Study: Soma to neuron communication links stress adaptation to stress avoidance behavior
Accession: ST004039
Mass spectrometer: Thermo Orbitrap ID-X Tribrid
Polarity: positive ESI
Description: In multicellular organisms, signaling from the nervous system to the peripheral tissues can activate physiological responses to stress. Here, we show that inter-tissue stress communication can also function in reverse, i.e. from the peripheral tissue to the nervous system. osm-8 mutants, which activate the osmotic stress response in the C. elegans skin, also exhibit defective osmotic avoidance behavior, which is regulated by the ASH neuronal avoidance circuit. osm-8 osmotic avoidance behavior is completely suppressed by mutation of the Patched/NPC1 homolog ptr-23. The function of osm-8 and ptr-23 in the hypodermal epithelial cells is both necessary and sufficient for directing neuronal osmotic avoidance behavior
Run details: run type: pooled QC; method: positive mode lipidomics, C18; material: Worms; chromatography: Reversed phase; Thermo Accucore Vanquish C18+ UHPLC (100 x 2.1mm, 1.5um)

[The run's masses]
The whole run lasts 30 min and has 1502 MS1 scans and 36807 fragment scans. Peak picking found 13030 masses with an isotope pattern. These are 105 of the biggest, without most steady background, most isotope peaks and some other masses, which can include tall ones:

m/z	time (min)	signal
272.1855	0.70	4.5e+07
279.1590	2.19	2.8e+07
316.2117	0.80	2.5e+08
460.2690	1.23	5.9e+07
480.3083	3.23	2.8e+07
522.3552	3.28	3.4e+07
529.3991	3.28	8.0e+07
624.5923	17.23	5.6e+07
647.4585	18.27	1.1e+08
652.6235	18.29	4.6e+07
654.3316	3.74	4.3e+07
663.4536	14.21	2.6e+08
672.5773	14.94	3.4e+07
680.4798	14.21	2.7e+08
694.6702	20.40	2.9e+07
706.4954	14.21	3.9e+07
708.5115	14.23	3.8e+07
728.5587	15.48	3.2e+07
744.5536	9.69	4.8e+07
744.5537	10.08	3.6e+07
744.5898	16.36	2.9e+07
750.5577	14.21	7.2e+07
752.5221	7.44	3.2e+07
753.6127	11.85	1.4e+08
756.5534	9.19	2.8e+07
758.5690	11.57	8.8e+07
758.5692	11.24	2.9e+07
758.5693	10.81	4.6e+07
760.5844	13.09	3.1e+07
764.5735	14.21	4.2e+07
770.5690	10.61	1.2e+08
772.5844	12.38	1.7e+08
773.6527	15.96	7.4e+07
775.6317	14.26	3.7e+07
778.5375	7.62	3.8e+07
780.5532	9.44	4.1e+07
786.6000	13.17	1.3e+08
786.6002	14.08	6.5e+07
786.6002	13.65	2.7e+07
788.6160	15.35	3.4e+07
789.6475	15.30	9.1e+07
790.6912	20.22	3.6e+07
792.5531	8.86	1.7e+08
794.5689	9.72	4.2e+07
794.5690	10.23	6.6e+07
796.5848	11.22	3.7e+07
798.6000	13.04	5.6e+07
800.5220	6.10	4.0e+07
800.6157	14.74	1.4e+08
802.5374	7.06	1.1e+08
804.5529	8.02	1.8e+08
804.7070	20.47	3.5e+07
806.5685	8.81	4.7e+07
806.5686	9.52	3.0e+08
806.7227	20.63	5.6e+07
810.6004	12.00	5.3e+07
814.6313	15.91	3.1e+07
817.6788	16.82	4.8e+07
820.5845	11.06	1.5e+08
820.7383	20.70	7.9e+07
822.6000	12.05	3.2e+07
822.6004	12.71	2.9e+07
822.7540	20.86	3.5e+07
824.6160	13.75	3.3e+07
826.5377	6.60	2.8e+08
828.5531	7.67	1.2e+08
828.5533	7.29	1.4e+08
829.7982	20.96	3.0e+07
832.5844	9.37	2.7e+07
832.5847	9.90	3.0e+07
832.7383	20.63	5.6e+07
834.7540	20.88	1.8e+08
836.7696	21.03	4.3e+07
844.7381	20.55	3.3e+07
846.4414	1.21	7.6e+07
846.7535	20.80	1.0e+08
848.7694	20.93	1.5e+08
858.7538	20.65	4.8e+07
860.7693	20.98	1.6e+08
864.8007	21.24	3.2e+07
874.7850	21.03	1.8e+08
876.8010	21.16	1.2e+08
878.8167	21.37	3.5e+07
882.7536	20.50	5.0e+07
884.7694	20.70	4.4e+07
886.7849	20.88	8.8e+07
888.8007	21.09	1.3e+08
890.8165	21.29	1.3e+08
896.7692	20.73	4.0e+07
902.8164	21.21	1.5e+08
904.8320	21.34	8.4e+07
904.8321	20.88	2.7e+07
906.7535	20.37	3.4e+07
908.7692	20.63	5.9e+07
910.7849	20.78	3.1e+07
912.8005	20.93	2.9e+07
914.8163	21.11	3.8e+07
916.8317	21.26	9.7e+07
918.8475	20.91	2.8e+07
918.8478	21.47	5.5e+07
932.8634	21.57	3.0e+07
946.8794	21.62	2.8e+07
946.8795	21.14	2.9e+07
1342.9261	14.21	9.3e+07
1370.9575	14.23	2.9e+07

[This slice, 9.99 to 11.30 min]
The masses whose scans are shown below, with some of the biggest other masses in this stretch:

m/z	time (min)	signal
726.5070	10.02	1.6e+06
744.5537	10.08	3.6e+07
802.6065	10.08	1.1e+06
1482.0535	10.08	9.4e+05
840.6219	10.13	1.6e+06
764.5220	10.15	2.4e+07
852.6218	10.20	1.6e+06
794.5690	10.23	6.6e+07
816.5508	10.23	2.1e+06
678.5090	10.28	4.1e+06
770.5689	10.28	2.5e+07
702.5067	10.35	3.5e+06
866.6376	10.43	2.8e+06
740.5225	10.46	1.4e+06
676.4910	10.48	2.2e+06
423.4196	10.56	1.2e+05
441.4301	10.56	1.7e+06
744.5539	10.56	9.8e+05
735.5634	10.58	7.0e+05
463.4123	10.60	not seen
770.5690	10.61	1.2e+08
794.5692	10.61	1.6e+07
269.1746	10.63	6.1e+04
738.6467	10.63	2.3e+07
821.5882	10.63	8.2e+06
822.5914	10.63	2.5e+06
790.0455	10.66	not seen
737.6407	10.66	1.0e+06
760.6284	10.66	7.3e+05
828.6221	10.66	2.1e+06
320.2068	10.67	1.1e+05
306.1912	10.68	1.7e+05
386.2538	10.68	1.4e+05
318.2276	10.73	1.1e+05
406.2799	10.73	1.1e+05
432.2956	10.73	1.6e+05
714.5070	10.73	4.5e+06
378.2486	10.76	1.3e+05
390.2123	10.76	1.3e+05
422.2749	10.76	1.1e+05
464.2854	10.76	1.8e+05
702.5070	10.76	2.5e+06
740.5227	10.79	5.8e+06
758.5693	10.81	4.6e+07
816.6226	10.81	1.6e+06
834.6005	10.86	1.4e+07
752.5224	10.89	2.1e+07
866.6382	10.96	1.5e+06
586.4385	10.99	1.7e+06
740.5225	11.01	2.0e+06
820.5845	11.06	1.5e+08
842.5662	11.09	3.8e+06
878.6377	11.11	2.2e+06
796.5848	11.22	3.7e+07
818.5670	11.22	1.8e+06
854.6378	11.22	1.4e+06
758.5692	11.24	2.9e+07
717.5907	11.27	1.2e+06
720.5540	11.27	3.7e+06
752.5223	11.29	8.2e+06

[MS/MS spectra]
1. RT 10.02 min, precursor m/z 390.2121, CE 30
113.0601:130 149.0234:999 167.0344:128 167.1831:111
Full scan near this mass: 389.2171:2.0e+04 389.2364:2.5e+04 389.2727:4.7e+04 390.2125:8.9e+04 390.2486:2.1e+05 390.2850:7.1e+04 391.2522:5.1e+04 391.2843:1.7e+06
Best ion formula, uncertain: C18H32NO8+. Estimated probability 0.72. The spectrum may be mixed.
Fragment ions:
167.0344: C8H7O4+
149.0234: C8H5O3+
113.0601: C6H9O2+

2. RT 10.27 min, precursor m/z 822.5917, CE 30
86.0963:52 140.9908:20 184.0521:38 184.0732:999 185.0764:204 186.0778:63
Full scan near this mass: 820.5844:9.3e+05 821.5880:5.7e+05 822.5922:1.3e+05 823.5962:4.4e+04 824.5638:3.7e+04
Best ion formula, uncertain: C47H83NO8P+.

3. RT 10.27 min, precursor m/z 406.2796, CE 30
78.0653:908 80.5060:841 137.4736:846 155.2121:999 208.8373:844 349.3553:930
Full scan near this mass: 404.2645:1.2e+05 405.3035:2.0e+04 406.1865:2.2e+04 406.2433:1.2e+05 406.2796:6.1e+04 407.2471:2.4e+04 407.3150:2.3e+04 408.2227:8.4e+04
Best ion formula, uncertain: C20H40NO7+. This scan alone may not settle the call. Much of the strong signal is not assigned to this ion. The spectrum may be mixed.

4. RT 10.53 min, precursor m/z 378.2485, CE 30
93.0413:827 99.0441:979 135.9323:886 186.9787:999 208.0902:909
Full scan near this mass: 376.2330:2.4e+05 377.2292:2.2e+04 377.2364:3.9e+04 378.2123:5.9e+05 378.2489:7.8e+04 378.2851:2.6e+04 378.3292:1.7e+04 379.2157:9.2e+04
Composition C18H36NO7+; not identified further. This scan alone may not settle the call. Much of the strong signal is not assigned to this ion. The spectrum may be mixed.

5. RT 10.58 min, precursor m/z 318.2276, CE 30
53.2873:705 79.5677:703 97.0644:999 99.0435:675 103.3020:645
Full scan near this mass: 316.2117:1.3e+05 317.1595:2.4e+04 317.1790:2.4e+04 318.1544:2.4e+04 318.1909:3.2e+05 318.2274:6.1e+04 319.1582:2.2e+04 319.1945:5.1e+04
Best ion formula, uncertain: C16H32NO5+. This scan alone may not settle the call. Much of the strong signal is not assigned to this ion. The spectrum may be mixed.

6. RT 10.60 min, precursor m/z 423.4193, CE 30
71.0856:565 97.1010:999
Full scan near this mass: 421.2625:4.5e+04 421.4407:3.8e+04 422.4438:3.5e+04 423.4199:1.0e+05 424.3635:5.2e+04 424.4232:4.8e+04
Best ion formula, uncertain: C28H55O2+. This scan alone may not settle the call. Estimated probability 0.75.
Fragment ions:
97.1010: C7H13+
71.0856: C5H11+
Possible structures for C28H54O2 [M+H]+ (probability):
8-methylnonyl (Z)-octadec-9-enoate, CCCCCCCCC=CCCCCCCCC(=O)OCCCCCCCC(C)C, p=0.19
1-O-decyl-(9Z)-octadecenoate, CCCCCCCCC=CCCCCCCCC(=O)OCCCCCCCCCC, p=0.11
lauryl palmitoleate, CCCCCCC=CCCCCCCCC(=O)OCCCCCCCCCCCC, p=0.03
Myristoleyl myristate, CCCCC=CCCCCCCCCOC(=O)CCCCCCCCCCCCC, p=0.03
none of these, p=0.64

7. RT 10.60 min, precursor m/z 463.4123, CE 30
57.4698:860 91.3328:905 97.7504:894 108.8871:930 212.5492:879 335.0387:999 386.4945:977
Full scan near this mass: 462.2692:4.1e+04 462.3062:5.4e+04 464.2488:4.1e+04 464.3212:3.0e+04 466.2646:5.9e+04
Composition C28H56NaO3+; not identified further. Another ion of the same compound would help confirm this. Much of the strong signal is not assigned to this ion.

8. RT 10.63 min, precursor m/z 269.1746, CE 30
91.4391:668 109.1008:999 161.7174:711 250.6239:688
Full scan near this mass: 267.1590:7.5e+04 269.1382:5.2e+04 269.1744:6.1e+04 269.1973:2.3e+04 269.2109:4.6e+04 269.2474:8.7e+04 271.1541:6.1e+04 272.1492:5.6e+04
Best ion formula, uncertain: C15H25O4+. This scan alone may not settle the call. Much of the strong signal is not assigned to this ion. The spectrum may be mixed.

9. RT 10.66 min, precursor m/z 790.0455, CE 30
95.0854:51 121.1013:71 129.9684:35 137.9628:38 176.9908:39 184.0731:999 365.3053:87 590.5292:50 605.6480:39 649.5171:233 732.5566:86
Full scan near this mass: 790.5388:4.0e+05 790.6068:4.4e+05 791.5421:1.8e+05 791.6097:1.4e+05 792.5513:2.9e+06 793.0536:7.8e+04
Low-mass fragments fit 121.1013 C9H13+, 95.0854 C7H11+. No formula scored well. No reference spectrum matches.

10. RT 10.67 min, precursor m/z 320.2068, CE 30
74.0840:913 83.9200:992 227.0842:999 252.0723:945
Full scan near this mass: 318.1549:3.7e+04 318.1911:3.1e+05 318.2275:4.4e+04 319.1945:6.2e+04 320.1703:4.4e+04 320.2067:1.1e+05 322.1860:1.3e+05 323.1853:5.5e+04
Best ion formula, uncertain: C15H30NO6+. Another ion of the same compound would help confirm this. Much of the strong signal is not assigned to this ion.

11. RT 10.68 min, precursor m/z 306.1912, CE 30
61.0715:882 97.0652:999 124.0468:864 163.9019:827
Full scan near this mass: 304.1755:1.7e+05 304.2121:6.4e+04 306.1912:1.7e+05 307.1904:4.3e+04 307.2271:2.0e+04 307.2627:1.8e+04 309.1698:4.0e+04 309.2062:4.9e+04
Best ion formula, uncertain: C14H28NO6+. Another ion of the same compound would help confirm this. Much of the strong signal is not assigned to this ion.

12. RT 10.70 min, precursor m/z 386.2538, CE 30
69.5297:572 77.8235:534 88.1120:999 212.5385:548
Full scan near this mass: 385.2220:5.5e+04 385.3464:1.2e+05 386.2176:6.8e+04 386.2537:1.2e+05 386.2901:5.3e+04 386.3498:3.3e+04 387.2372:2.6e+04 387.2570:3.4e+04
Best ion formula, uncertain: C20H36NO6+. This scan alone may not settle the call. Much of the strong signal is not assigned to this ion. The spectrum may be mixed.

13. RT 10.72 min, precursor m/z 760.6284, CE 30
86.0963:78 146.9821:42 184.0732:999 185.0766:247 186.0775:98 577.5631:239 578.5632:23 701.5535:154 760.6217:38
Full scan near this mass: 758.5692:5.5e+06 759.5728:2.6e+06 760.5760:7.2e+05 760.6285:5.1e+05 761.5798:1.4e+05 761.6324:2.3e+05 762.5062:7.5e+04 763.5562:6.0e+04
Low-mass fragments fit 86.0963 C5H12N+. No formula scored well. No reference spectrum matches. The spectrum may be mixed.

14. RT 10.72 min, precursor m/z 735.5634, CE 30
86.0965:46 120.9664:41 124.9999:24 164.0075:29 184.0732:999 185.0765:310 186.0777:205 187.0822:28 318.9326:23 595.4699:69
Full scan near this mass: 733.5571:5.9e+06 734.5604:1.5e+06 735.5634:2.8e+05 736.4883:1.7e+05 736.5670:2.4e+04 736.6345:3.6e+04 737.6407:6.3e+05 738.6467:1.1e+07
Best ion formula, uncertain: C39H80N2O8P+. Another ion of the same compound would help confirm this. Estimated probability 0.88.
Fragment ions:
595.4699: C32H68O7P+
184.0732: C5H15NO4P+
86.0965: C5H12N+

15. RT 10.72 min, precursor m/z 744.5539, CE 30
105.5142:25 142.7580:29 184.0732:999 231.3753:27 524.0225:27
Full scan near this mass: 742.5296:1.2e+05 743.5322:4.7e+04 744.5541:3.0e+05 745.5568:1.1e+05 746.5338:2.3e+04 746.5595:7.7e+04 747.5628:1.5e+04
Ion C41H79NO8P+, likely [M+H]+ of C41H78NO8P; structure open. Estimated probability 0.84. Likely class: Glycerophospholipids. This scan alone may not settle the call.
Fragment ions:
184.0732: C5H15NO4P+

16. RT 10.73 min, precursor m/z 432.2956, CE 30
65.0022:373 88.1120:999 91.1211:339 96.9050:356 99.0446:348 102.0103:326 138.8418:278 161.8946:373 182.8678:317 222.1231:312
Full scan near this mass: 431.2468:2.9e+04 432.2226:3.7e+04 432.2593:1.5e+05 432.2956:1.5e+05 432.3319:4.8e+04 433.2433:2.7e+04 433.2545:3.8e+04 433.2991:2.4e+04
Best ion formula, uncertain: C22H42NO7+. This scan alone may not settle the call. Estimated probability 0.71. The spectrum may be mixed.
Fragment ions:
99.0446: C5H7O2+
88.1120: C5H14N+
65.0022: C4HO+

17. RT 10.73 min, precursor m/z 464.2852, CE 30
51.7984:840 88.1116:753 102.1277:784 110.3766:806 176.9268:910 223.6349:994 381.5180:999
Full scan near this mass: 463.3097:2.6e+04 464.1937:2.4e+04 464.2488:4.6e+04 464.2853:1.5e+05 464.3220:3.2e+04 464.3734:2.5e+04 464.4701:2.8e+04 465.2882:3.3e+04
Best ion formula, uncertain: C22H42NO9+. Another ion of the same compound would help confirm this. Much of the strong signal is not assigned to this ion. The spectrum may be mixed.

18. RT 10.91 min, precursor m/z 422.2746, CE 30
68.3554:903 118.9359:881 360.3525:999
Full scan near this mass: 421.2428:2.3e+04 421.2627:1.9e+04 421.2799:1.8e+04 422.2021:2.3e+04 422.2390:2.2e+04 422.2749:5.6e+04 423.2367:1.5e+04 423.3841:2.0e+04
Best ion formula, uncertain: C20H40NO8+. Another ion of the same compound would help confirm this. Much of the strong signal is not assigned to this ion.

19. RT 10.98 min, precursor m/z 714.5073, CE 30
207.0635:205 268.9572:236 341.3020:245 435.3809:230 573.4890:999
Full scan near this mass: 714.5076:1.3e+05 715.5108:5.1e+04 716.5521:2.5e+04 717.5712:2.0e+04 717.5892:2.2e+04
[M+H]+ of PE 34:3, C39H72NO8P (rule-based lipid annotation).

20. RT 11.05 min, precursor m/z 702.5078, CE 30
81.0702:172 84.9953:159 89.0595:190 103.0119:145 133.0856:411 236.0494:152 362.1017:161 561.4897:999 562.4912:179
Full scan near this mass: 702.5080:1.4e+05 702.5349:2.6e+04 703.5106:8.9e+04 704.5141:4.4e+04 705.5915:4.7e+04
Level 3: PE 33:2 | C38H72NO8P | [M+H]+.
Fragment ions:
81.0702: C6H9+

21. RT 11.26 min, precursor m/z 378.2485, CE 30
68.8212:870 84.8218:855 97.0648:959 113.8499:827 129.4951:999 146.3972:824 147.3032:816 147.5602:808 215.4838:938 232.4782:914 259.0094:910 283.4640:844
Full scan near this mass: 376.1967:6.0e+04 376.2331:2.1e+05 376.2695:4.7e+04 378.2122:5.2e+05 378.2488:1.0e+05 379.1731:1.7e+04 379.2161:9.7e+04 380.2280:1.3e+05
Composition C18H36NO7+; not identified further. This scan alone may not settle the call. Much of the strong signal is not assigned to this ion. The spectrum may be mixed.

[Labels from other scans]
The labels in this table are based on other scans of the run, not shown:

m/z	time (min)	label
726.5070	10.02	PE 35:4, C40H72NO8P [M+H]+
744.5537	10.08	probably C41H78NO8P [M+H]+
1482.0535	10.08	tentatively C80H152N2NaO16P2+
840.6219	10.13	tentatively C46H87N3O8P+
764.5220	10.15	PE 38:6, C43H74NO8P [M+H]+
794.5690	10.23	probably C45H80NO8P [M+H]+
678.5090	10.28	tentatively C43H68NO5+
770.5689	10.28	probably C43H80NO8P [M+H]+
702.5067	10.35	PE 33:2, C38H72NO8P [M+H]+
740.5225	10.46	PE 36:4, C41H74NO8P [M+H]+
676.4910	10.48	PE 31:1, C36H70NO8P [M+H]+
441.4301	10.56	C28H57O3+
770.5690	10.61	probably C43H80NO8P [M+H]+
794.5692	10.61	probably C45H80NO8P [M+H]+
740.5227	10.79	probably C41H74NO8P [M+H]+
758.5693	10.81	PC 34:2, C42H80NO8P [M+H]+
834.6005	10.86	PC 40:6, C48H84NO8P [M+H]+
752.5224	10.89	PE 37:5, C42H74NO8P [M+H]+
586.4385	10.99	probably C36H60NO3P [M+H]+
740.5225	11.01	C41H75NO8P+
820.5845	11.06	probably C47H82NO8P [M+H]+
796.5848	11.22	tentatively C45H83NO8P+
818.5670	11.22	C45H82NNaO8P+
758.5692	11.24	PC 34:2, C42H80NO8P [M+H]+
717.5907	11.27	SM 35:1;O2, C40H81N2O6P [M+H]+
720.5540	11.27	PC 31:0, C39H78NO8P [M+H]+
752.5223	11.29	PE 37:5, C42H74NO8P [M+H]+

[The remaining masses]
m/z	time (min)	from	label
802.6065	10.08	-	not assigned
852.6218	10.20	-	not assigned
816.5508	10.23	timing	probably [M+Na]+ of the molecule that gives 794.5690 (C45H80NO8P)
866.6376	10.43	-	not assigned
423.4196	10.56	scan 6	tentatively C28H55O2+
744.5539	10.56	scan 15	probably C41H78NO8P [M+H]+
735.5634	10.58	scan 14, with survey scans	probably an isotope peak of 732.5536, and not the ion that its scan alone suggests
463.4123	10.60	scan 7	probably C28H56NaO3+ (the spectrum may be mixed) (not in the survey scan, so doubtful)
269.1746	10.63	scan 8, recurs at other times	tentatively C15H25O4+ (the spectrum may be mixed) (perhaps background, or a peak's tail)
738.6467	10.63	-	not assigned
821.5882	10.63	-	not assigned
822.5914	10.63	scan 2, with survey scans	probably an isotope peak of 821.5882
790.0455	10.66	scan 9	not assigned
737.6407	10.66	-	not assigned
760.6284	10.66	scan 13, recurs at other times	not assigned (perhaps background, or a peak's tail)
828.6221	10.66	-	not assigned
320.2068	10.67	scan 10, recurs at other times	tentatively C15H30NO6+ (the spectrum may be mixed) (perhaps background, or a peak's tail)
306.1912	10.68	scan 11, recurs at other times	tentatively C14H28NO6+ (the spectrum may be mixed) (perhaps background, or a peak's tail)
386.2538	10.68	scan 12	tentatively C20H36NO6+ (the spectrum may be mixed)
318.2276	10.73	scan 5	tentatively C16H32NO5+ (the spectrum may be mixed)
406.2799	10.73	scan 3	tentatively C20H40NO7+ (the spectrum may be mixed)
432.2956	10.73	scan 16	tentatively C22H42NO7+ (the spectrum may be mixed)
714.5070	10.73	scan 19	PE 34:3, C39H72NO8P [M+H]+
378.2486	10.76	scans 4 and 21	probably C18H36NO7+ (the spectrum may be mixed)
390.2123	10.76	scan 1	tentatively C18H32NO8+ (the spectrum may be mixed)
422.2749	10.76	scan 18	tentatively C20H40NO8+ (the spectrum may be mixed)
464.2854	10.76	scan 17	tentatively C22H42NO9+ (the spectrum may be mixed)
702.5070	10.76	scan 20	PE 33:2, C38H72NO8P [M+H]+
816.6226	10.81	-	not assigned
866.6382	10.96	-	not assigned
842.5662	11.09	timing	probably [M+Na]+ of the molecule that gives 820.5845 (C47H82NO8P)
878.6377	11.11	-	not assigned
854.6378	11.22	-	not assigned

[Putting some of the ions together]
- At 10.23 min, 2 masses probably come from one molecule, C45H80NO8P: 794.5690 [M+H]+ and 816.5508 [M+Na]+.
- At 11.06 min, 2 masses probably come from one molecule, C47H82NO8P: 820.5845 [M+H]+ and 842.5662 [M+Na]+.